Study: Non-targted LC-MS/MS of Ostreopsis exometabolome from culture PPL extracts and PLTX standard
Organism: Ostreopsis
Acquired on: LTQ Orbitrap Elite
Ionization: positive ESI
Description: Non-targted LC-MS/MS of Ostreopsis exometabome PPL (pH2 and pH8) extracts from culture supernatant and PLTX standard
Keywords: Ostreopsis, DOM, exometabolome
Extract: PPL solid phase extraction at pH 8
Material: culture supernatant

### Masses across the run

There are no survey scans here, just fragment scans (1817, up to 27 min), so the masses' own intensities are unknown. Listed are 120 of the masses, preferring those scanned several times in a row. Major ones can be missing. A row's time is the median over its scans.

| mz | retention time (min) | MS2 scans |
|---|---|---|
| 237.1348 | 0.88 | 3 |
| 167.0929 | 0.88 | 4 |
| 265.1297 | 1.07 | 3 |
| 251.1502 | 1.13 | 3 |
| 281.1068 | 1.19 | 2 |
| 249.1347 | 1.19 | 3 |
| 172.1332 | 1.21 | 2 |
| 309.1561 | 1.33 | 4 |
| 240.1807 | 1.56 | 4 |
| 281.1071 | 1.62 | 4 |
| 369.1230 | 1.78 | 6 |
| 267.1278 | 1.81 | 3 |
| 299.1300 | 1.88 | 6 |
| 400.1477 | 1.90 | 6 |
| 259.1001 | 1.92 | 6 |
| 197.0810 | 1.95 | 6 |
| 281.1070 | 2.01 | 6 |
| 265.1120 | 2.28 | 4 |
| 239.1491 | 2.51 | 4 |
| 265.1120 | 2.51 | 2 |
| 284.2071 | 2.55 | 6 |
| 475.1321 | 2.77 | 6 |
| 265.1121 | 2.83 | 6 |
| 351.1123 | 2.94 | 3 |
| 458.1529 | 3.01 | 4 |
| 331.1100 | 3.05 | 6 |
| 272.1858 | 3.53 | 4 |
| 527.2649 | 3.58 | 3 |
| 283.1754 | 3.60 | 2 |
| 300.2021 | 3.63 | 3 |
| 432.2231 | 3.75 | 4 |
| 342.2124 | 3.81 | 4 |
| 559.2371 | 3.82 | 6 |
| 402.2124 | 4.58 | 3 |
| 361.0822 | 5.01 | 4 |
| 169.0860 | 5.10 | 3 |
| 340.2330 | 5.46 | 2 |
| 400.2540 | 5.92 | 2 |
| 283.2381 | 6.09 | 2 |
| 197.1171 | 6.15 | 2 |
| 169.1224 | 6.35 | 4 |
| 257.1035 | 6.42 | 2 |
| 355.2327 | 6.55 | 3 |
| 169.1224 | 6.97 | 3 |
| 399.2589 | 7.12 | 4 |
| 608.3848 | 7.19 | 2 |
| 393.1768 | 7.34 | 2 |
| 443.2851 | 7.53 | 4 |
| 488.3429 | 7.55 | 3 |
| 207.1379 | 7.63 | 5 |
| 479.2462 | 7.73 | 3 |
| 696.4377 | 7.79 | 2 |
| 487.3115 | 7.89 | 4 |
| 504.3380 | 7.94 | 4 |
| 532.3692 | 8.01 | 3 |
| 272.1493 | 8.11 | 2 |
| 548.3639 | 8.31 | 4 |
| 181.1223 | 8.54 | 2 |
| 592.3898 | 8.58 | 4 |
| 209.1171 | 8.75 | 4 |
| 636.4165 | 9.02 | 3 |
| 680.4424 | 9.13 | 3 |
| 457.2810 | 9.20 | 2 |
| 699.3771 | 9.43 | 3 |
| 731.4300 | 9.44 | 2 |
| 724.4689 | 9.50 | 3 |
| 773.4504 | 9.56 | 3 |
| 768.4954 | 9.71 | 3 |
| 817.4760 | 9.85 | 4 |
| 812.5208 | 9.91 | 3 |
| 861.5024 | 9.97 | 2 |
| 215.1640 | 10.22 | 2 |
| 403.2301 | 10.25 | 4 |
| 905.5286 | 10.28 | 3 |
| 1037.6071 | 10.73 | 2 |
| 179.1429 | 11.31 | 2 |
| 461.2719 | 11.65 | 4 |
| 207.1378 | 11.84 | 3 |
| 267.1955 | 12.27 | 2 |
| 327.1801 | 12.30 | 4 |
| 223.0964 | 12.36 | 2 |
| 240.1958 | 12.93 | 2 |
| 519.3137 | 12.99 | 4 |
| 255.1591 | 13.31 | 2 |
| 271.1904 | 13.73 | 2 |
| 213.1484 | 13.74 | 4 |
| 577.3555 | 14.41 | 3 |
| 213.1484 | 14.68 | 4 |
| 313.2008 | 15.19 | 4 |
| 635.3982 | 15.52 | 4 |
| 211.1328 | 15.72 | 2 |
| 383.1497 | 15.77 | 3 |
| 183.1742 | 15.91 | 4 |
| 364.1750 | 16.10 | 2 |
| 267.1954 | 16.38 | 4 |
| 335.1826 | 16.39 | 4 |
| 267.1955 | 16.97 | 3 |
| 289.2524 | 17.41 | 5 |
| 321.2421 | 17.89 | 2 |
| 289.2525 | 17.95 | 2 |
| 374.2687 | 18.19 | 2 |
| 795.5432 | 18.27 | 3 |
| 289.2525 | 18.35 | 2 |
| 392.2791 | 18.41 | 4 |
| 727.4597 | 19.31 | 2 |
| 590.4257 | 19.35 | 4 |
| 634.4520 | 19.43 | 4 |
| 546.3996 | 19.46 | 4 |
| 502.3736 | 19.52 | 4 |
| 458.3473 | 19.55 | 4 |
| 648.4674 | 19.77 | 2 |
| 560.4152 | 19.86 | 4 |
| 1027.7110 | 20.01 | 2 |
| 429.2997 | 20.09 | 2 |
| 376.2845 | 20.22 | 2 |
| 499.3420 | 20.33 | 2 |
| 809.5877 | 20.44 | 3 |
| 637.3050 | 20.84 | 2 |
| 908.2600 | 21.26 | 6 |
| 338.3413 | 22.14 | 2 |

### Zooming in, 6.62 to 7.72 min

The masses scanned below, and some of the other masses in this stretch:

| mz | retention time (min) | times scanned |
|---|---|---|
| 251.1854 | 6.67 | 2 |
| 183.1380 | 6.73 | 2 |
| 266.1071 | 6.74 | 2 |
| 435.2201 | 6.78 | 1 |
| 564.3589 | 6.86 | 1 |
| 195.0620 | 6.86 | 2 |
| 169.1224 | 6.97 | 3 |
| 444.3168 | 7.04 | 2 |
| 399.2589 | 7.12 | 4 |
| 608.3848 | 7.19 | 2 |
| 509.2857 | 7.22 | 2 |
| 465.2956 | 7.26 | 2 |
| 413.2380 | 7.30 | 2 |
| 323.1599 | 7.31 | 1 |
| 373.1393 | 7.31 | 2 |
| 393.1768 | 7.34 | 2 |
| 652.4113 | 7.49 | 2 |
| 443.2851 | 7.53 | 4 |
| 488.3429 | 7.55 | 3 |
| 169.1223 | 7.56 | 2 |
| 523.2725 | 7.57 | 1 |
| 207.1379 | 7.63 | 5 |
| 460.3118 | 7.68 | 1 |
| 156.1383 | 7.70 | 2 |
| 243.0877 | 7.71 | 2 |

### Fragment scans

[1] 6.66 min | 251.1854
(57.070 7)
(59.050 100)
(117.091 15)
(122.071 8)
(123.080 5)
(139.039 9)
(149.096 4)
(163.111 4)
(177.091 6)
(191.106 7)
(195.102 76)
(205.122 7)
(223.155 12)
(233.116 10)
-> Fragment formulas: 163.111 C11H15O+, 123.080 C8H11O+, 117.091 C6H13O2+, 59.050 C3H7O+, 57.070 C4H9+. Likely formula C12H26O5 ([M+H]+, ion C12H27O5+). (p = 0.84). Likely class: Organooxygen compounds.
Ranked candidates for C12H26O5 [M+H]+:
- Tetrapropylene glycol, CC(O)COC(C)COC(C)COC(C)CO (0.38)
- 3-[3-[3-(3-hydroxypropoxy)propoxy]propoxy]propan-1-ol, OCCCOCCCOCCCOCCCO (0.10)
- CC(O)COC(C)COCC(C)OCC(C)O (0.06)
- not listed (0.46)

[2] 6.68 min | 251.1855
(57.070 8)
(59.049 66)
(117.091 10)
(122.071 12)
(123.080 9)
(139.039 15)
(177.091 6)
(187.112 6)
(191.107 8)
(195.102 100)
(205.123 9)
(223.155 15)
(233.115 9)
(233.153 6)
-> Best ion formula, uncertain: C12H27O5+. A better scan would help confirm this.

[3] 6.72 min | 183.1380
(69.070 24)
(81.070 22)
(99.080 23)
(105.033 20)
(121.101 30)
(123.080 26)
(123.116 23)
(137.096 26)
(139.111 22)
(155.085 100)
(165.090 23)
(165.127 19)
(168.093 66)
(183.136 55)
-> Losses from the precursor: H2O to 165.127, C2H6O to 137.096, C2H4O2 to 123.116. Fragments: 137.096 C9H13O+, 123.080 C8H11O+, 121.101 C9H13+. Likely formula C11H18O2 ([M+H]+, ion C11H19O2+). (p = 0.80)

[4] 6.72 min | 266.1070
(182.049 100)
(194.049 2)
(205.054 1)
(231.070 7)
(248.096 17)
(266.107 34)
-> Losses from the precursor: H2O to 248.096. Assigned product ions: 248.096 C11H14N5S+, 231.070 C11H11N4S+, 182.049 C6H8N5S+. [M+H]+ of C11H15N5OS, probably CSc1nc(NCC=C(C)CO)c2[nH]cnc2n1. (p = 0.80). Likely class: Imidazopyrimidines.
Ranked candidates for C11H15N5OS [M+H]+:
- CSc1nc(NCC=C(C)CO)c2[nH]cnc2n1 (0.80)
- not listed (0.20)

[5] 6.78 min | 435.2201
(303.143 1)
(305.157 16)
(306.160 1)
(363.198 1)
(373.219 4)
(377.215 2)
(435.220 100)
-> Ranked ion formulas (unconfirmed): C24H35O5S+, score 0.35. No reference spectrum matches.

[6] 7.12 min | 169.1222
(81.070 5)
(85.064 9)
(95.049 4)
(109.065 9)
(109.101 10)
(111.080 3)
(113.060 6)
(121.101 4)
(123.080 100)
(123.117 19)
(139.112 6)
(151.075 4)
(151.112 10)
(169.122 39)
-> Assigned product ions: 151.112 C10H15O+, 123.117 C9H15+, 123.080 C8H11O+, 109.101 C8H13+, 109.065 C7H9O+, 85.064 C5H9O+. Ion formula C10H17O2+; adduct and structure open. (p = 1.00)

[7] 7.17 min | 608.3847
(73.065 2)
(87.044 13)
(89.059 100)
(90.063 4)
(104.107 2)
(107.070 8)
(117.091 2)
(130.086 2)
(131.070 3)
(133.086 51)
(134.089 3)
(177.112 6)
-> Assigned ions: 177.112 C8H17O4+, 133.086 C6H13O3+, 89.059 C4H9O2+, 87.044 C4H7O2+. Formula C26H54O14, ion [M+NH4]+. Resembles HO-PEG13-OH (OCCOCCOCCOCCOCCOCCOCCOCCOCCOCCOCCOCCOCCO) but not peak for peak; possibly an isomer.

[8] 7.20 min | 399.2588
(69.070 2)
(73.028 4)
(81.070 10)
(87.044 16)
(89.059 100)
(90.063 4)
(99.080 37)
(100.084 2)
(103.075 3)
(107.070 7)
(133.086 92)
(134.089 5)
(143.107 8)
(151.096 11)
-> Assigned product ions: 133.086 C6H13O3+, 99.080 C6H11O+, 89.059 C4H9O2+. Likely formula C18H38O9 ([M+H]+, ion C18H39O9+). (p = 0.99). Likely class: Organooxygen compounds.
Ranked candidates for C18H38O9 [M+H]+:
- CCC(CO)(COCCOCCOCCO)COCCOCCOCCO (in silico) (0.08)
- CCC(COCCOCCO)(COCCOCCO)COCCOCCO (0.05)
- not listed (0.87)

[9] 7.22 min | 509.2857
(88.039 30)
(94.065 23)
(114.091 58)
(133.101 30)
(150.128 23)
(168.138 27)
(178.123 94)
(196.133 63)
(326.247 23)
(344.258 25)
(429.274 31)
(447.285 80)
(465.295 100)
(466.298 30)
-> Losses from the precursor: CO2 to 465.295. Ranked ion formulas (unconfirmed): C26H41N2O8+, score 0.70. If C26H41N2O8+: assigned product ions: 465.295 C25H41N2O6+, 447.285 C25H39N2O5+, 429.274 C25H37N2O4+, 196.133 C11H18NO2+, 178.123 C11H16NO+, 114.091 C6H12NO+. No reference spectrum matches.

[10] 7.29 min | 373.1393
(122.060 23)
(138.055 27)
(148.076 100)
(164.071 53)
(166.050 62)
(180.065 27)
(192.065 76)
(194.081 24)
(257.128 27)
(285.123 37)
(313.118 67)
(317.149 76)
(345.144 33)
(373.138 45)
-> Peaks explained: 192.065 C10H10NO3+, 148.076 C9H10NO+. Best ion formula, uncertain: C19H21N2O6+. (p = 0.56)

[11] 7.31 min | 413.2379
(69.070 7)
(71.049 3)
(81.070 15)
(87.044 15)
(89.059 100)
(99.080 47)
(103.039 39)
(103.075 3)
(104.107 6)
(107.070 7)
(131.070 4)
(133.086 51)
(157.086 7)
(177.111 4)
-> Fragments: 133.086 C6H13O3+, 103.039 C4H7O3+, 99.080 C6H11O+, 89.059 C4H9O2+, 87.044 C4H7O2+, 81.070 C6H9+. Likely formula C18H36O10 ([M+H]+, ion C18H37O10+). (p = 0.97) Likely class: Carboxylic acids and derivatives.

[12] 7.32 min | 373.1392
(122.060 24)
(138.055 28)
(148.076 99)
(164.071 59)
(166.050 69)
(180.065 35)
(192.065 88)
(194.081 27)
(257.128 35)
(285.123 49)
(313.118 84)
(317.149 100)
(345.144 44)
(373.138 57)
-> Fragments: 317.149 C17H21N2O4+, 313.118 C17H17N2O4+, 192.065 C10H10NO3+, 148.076 C9H10NO+. Best ion formula, uncertain: C19H21N2O6+. (p = 0.56)

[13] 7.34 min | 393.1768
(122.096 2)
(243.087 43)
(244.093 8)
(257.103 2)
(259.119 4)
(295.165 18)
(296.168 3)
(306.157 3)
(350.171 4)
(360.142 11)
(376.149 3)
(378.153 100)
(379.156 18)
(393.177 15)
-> [M+H]+ of C18H24N4O6, probably Cc1cc2c(cc1C)N(CC(O)C(O)C(O)CO)c1[nH]c(=O)[nH]c(=O)c1N2C. (p = 0.71).
Ranked candidates for C18H24N4O6 [M+H]+:
- Cc1cc2c(cc1C)N(CC(O)C(O)C(O)CO)c1[nH]c(=O)[nH]c(=O)c1N2C (0.71)
- not listed (0.29)

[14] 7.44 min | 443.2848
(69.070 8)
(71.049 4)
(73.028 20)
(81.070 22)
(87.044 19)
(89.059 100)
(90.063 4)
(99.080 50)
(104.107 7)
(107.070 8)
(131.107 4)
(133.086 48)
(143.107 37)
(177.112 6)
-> Assigned ions: 143.107 C8H15O2+, 133.086 C6H13O3+, 99.080 C6H11O+, 89.059 C4H9O2+. Likely formula C20H42O10 ([M+H]+, ion C20H43O10+). (p = 0.94). Likely class: Organooxygen compounds.
Ranked candidates for C20H42O10 [M+H]+:
- CCC(CO)(COCCOCCOCCO)COCCOCCOCCOCCO (in silico) (0.08)
- CCC(COCCOCCO)(COCCOCCO)COCCOCCOCCO (0.07)
- CCC(O)COCCOCCOCCOCCOCCOCCOCCOCCO (0.04)
- OCCOCCOCCOCCOCCCCC(O)COCCOCCOCCO (in silico) (0.03)
- not listed (0.78)

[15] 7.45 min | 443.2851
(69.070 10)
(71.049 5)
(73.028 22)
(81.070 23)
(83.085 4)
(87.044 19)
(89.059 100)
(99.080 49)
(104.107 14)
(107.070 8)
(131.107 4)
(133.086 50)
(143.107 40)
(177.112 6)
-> Fragments: 133.086 C6H13O3+, 99.080 C6H11O+, 89.059 C4H9O2+. Likely formula C20H42O10 ([M+H]+, ion C20H43O10+). (p = 0.93). Likely class: Organooxygen compounds.
Ranked candidates for C20H42O10 [M+H]+:
- CCC(CO)(COCCOCCOCCO)COCCOCCOCCOCCO (in silico) (0.08)
- CCC(COCCOCCO)(COCCOCCO)COCCOCCOCCO (0.07)
- CCC(O)COCCOCCOCCOCCOCCOCCOCCOCCO (0.04)
- OCCOCCOCCOCCOCCCCC(O)COCCOCCOCCO (in silico) (0.03)
- not listed (0.78)

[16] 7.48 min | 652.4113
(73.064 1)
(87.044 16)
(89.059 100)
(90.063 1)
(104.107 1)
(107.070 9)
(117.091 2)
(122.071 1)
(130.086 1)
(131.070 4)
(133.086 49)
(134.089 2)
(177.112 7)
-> Peaks explained: 177.112 C8H17O4+, 133.086 C6H13O3+, 89.059 C4H9O2+, 87.044 C4H7O2+. C28H58O15, [M+NH4]+: HO-PEG14-OH or an isomer (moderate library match). OCCOCCOCCOCCOCCOCCOCCOCCOCCOCCOCCOCCOCCOCCO

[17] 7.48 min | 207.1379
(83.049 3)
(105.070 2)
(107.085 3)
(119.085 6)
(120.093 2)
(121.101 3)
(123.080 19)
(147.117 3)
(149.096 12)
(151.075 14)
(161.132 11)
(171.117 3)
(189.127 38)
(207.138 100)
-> Fragments: 189.127 C13H17O+, 123.080 C8H11O+. Ion formula C13H19O2+; adduct and structure open. (p = 1.00).
Ranked candidates for C13H18O2 [M+H]+:
- 4-Oxo-b-ionone, CC(=O)C=CC1=C(C)C(=O)CCC1(C)C (0.07)
- 3,5,5-trimethyl-4-[(E)-3-oxobut-1-enyl]cyclohex-2-en-1-one, CC(=O)C=CC1C(C)=CC(=O)CC1(C)C (0.05)
- CC1=CCC2(O1)C(C)=CC(=O)CC2(C)C (0.05)
- not listed (0.83)

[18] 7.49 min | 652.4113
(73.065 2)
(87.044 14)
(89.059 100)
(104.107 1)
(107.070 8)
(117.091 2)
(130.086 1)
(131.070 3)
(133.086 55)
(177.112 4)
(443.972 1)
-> Assigned product ions: 133.086 C6H13O3+, 89.059 C4H9O2+, 87.044 C4H7O2+. C28H58O15, [M+NH4]+: HO-PEG14-OH or an isomer (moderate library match). O(CCOCCO)CCOCCOCCOCCOCCOCCOCCOCCOCCOCCOCCOCCO

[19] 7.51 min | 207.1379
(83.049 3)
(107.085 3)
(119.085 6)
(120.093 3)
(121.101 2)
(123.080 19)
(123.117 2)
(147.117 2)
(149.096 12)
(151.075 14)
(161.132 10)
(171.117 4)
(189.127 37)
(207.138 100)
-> Peaks explained: 189.127 C13H17O+, 161.132 C12H17+, 151.075 C9H11O2+, 149.096 C10H13O+, 123.080 C8H11O+, 119.085 C9H11+. Ion formula C13H19O2+; adduct and structure open. (p = 1.00).
Ranked candidates for C13H18O2 [M+H]+:
- 4-Oxo-b-ionone, CC(=O)C=CC1=C(C)C(=O)CCC1(C)C (0.07)
- 3,5,5-trimethyl-4-[(E)-3-oxobut-1-enyl]cyclohex-2-en-1-one, CC(=O)C=CC1C(C)=CC(=O)CC1(C)C (0.05)
- CC1=CCC2(O1)C(C)=CC(=O)CC2(C)C (0.05)
- not listed (0.83)

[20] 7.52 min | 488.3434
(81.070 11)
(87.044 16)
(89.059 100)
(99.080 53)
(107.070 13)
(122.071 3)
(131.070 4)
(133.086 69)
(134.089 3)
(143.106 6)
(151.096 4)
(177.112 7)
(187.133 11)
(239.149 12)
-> Assigned product ions: 133.086 C6H13O3+, 89.059 C4H9O2+. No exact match. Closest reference: undecaethylene glycol, OCCOCCOCCOCCOCCOCCOCCOCCOCCOCCOCCO ([M+NH4]+ 520.3328), shifted by -31.9898 (-O2). That gives C22H46O10 ([M+NH4]+). The scaffold is a hypothesis.

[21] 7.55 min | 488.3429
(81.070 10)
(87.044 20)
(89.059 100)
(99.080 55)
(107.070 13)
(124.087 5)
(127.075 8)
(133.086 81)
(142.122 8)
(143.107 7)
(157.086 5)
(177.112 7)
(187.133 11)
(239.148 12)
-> Assigned ions: 133.086 C6H13O3+, 89.059 C4H9O2+. Ion formula C22H50NO10+; adduct and structure open. (p = 0.99)

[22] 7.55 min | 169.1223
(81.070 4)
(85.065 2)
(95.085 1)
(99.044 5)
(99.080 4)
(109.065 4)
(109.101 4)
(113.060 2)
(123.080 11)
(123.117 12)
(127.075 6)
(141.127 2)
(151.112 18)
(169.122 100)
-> Fragments: 151.112 C10H15O+, 123.117 C9H15+. Ion formula C10H17O2+; adduct and structure open. (p = 1.00)

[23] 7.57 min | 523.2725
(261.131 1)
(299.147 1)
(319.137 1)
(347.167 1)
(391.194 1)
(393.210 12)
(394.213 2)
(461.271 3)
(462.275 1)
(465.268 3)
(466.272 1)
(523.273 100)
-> Best ion formula, uncertain: C22H44NaO12+. (p = 0.57)

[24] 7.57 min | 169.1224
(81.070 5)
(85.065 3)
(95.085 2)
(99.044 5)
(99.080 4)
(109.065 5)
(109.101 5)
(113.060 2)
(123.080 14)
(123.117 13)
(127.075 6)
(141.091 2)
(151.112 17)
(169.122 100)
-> Peaks explained: 151.112 C10H15O+, 123.080 C8H11O+. Ion formula C10H17O2+; adduct and structure open. (p = 1.00)

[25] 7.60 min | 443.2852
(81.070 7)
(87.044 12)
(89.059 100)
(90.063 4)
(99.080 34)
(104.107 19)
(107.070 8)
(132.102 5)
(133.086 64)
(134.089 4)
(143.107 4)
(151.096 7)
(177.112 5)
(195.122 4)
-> Fragment formulas: 133.086 C6H13O3+, 99.080 C6H11O+, 89.059 C4H9O2+, 87.044 C4H7O2+. Likely formula C20H42O10 ([M+H]+, ion C20H43O10+). (p = 0.90) Likely class: Organooxygen compounds.

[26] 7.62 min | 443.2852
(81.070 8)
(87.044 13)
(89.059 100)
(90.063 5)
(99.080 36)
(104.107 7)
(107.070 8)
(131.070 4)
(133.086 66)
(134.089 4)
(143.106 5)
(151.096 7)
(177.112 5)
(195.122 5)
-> Assigned ions: 133.086 C6H13O3+, 89.059 C4H9O2+. Likely formula C20H42O10 ([M+H]+, ion C20H43O10+). (p = 0.90) Likely class: Organooxygen compounds.

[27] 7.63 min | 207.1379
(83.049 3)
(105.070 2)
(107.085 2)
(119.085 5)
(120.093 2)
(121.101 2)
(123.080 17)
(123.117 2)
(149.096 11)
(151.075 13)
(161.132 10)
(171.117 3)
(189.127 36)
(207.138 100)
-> Peaks explained: 189.127 C13H17O+, 151.075 C9H11O2+, 149.096 C10H13O+, 123.080 C8H11O+. Ion formula C13H19O2+; adduct and structure open. (p = 1.00)

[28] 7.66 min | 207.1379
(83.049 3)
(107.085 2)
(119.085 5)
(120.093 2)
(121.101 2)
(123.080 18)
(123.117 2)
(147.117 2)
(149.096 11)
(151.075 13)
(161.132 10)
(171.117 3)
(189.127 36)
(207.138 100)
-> Ion formula C13H19O2+; adduct and structure open. (p = 1.00)

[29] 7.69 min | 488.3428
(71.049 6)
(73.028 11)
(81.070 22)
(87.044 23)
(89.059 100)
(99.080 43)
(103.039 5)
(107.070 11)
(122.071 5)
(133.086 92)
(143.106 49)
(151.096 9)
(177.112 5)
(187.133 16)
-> Peaks explained: 143.106 C8H15O2+, 133.086 C6H13O3+, 89.059 C4H9O2+. Likely formula C22H46O10 ([M+NH4]+, ion C22H50NO10+). (p = 0.98)

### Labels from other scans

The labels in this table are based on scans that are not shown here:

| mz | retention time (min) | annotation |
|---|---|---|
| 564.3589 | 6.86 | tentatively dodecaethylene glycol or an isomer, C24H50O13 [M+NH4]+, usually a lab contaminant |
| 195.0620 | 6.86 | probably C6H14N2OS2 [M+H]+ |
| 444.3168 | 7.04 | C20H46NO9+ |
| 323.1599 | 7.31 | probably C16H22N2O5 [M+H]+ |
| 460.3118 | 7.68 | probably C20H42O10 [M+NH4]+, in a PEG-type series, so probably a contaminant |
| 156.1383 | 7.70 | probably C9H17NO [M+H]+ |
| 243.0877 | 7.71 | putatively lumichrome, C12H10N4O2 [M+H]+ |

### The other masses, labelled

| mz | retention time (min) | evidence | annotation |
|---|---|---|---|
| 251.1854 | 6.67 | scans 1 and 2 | probably C12H26O5 [M+H]+ |
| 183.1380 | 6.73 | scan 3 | probably C11H18O2 [M+H]+ |
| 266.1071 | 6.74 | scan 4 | likely CSc1nc(NCC=C(C)CO)c2[nH]cnc2n1, C11H15N5OS [M+H]+ |
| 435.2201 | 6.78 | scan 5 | unlabelled |
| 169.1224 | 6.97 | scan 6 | C10H17O2+ |
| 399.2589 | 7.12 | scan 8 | probably C18H38O9 [M+H]+, in a PEG-type series, so probably a contaminant |
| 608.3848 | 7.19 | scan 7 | tentatively HO-PEG13-OH or an isomer, C26H54O14 [M+NH4]+, usually a lab contaminant |
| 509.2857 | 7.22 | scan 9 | unlabelled |
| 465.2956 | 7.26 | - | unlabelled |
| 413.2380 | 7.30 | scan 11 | probably C18H36O10 [M+H]+ |
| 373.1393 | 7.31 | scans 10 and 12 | tentatively C19H21N2O6+ |
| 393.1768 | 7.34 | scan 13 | likely Cc1cc2c(cc1C)N(CC(O)C(O)C(O)CO)c1[nH]c(=O)[nH]c(=O)c1N2C, C18H24N4O6 [M+H]+ |
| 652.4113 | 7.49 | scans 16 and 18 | tentatively HO-PEG14-OH or an isomer, C28H58O15 [M+NH4]+, usually a lab contaminant |
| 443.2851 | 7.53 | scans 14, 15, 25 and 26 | probably C20H42O10 [M+H]+, in a PEG-type series, so probably a contaminant |
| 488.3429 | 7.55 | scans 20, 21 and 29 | probably C22H46O10 [M+NH4]+ |
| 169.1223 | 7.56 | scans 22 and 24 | C10H17O2+ |
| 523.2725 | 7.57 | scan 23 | tentatively C22H44NaO12+ |
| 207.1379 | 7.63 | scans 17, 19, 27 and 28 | C13H19O2+ |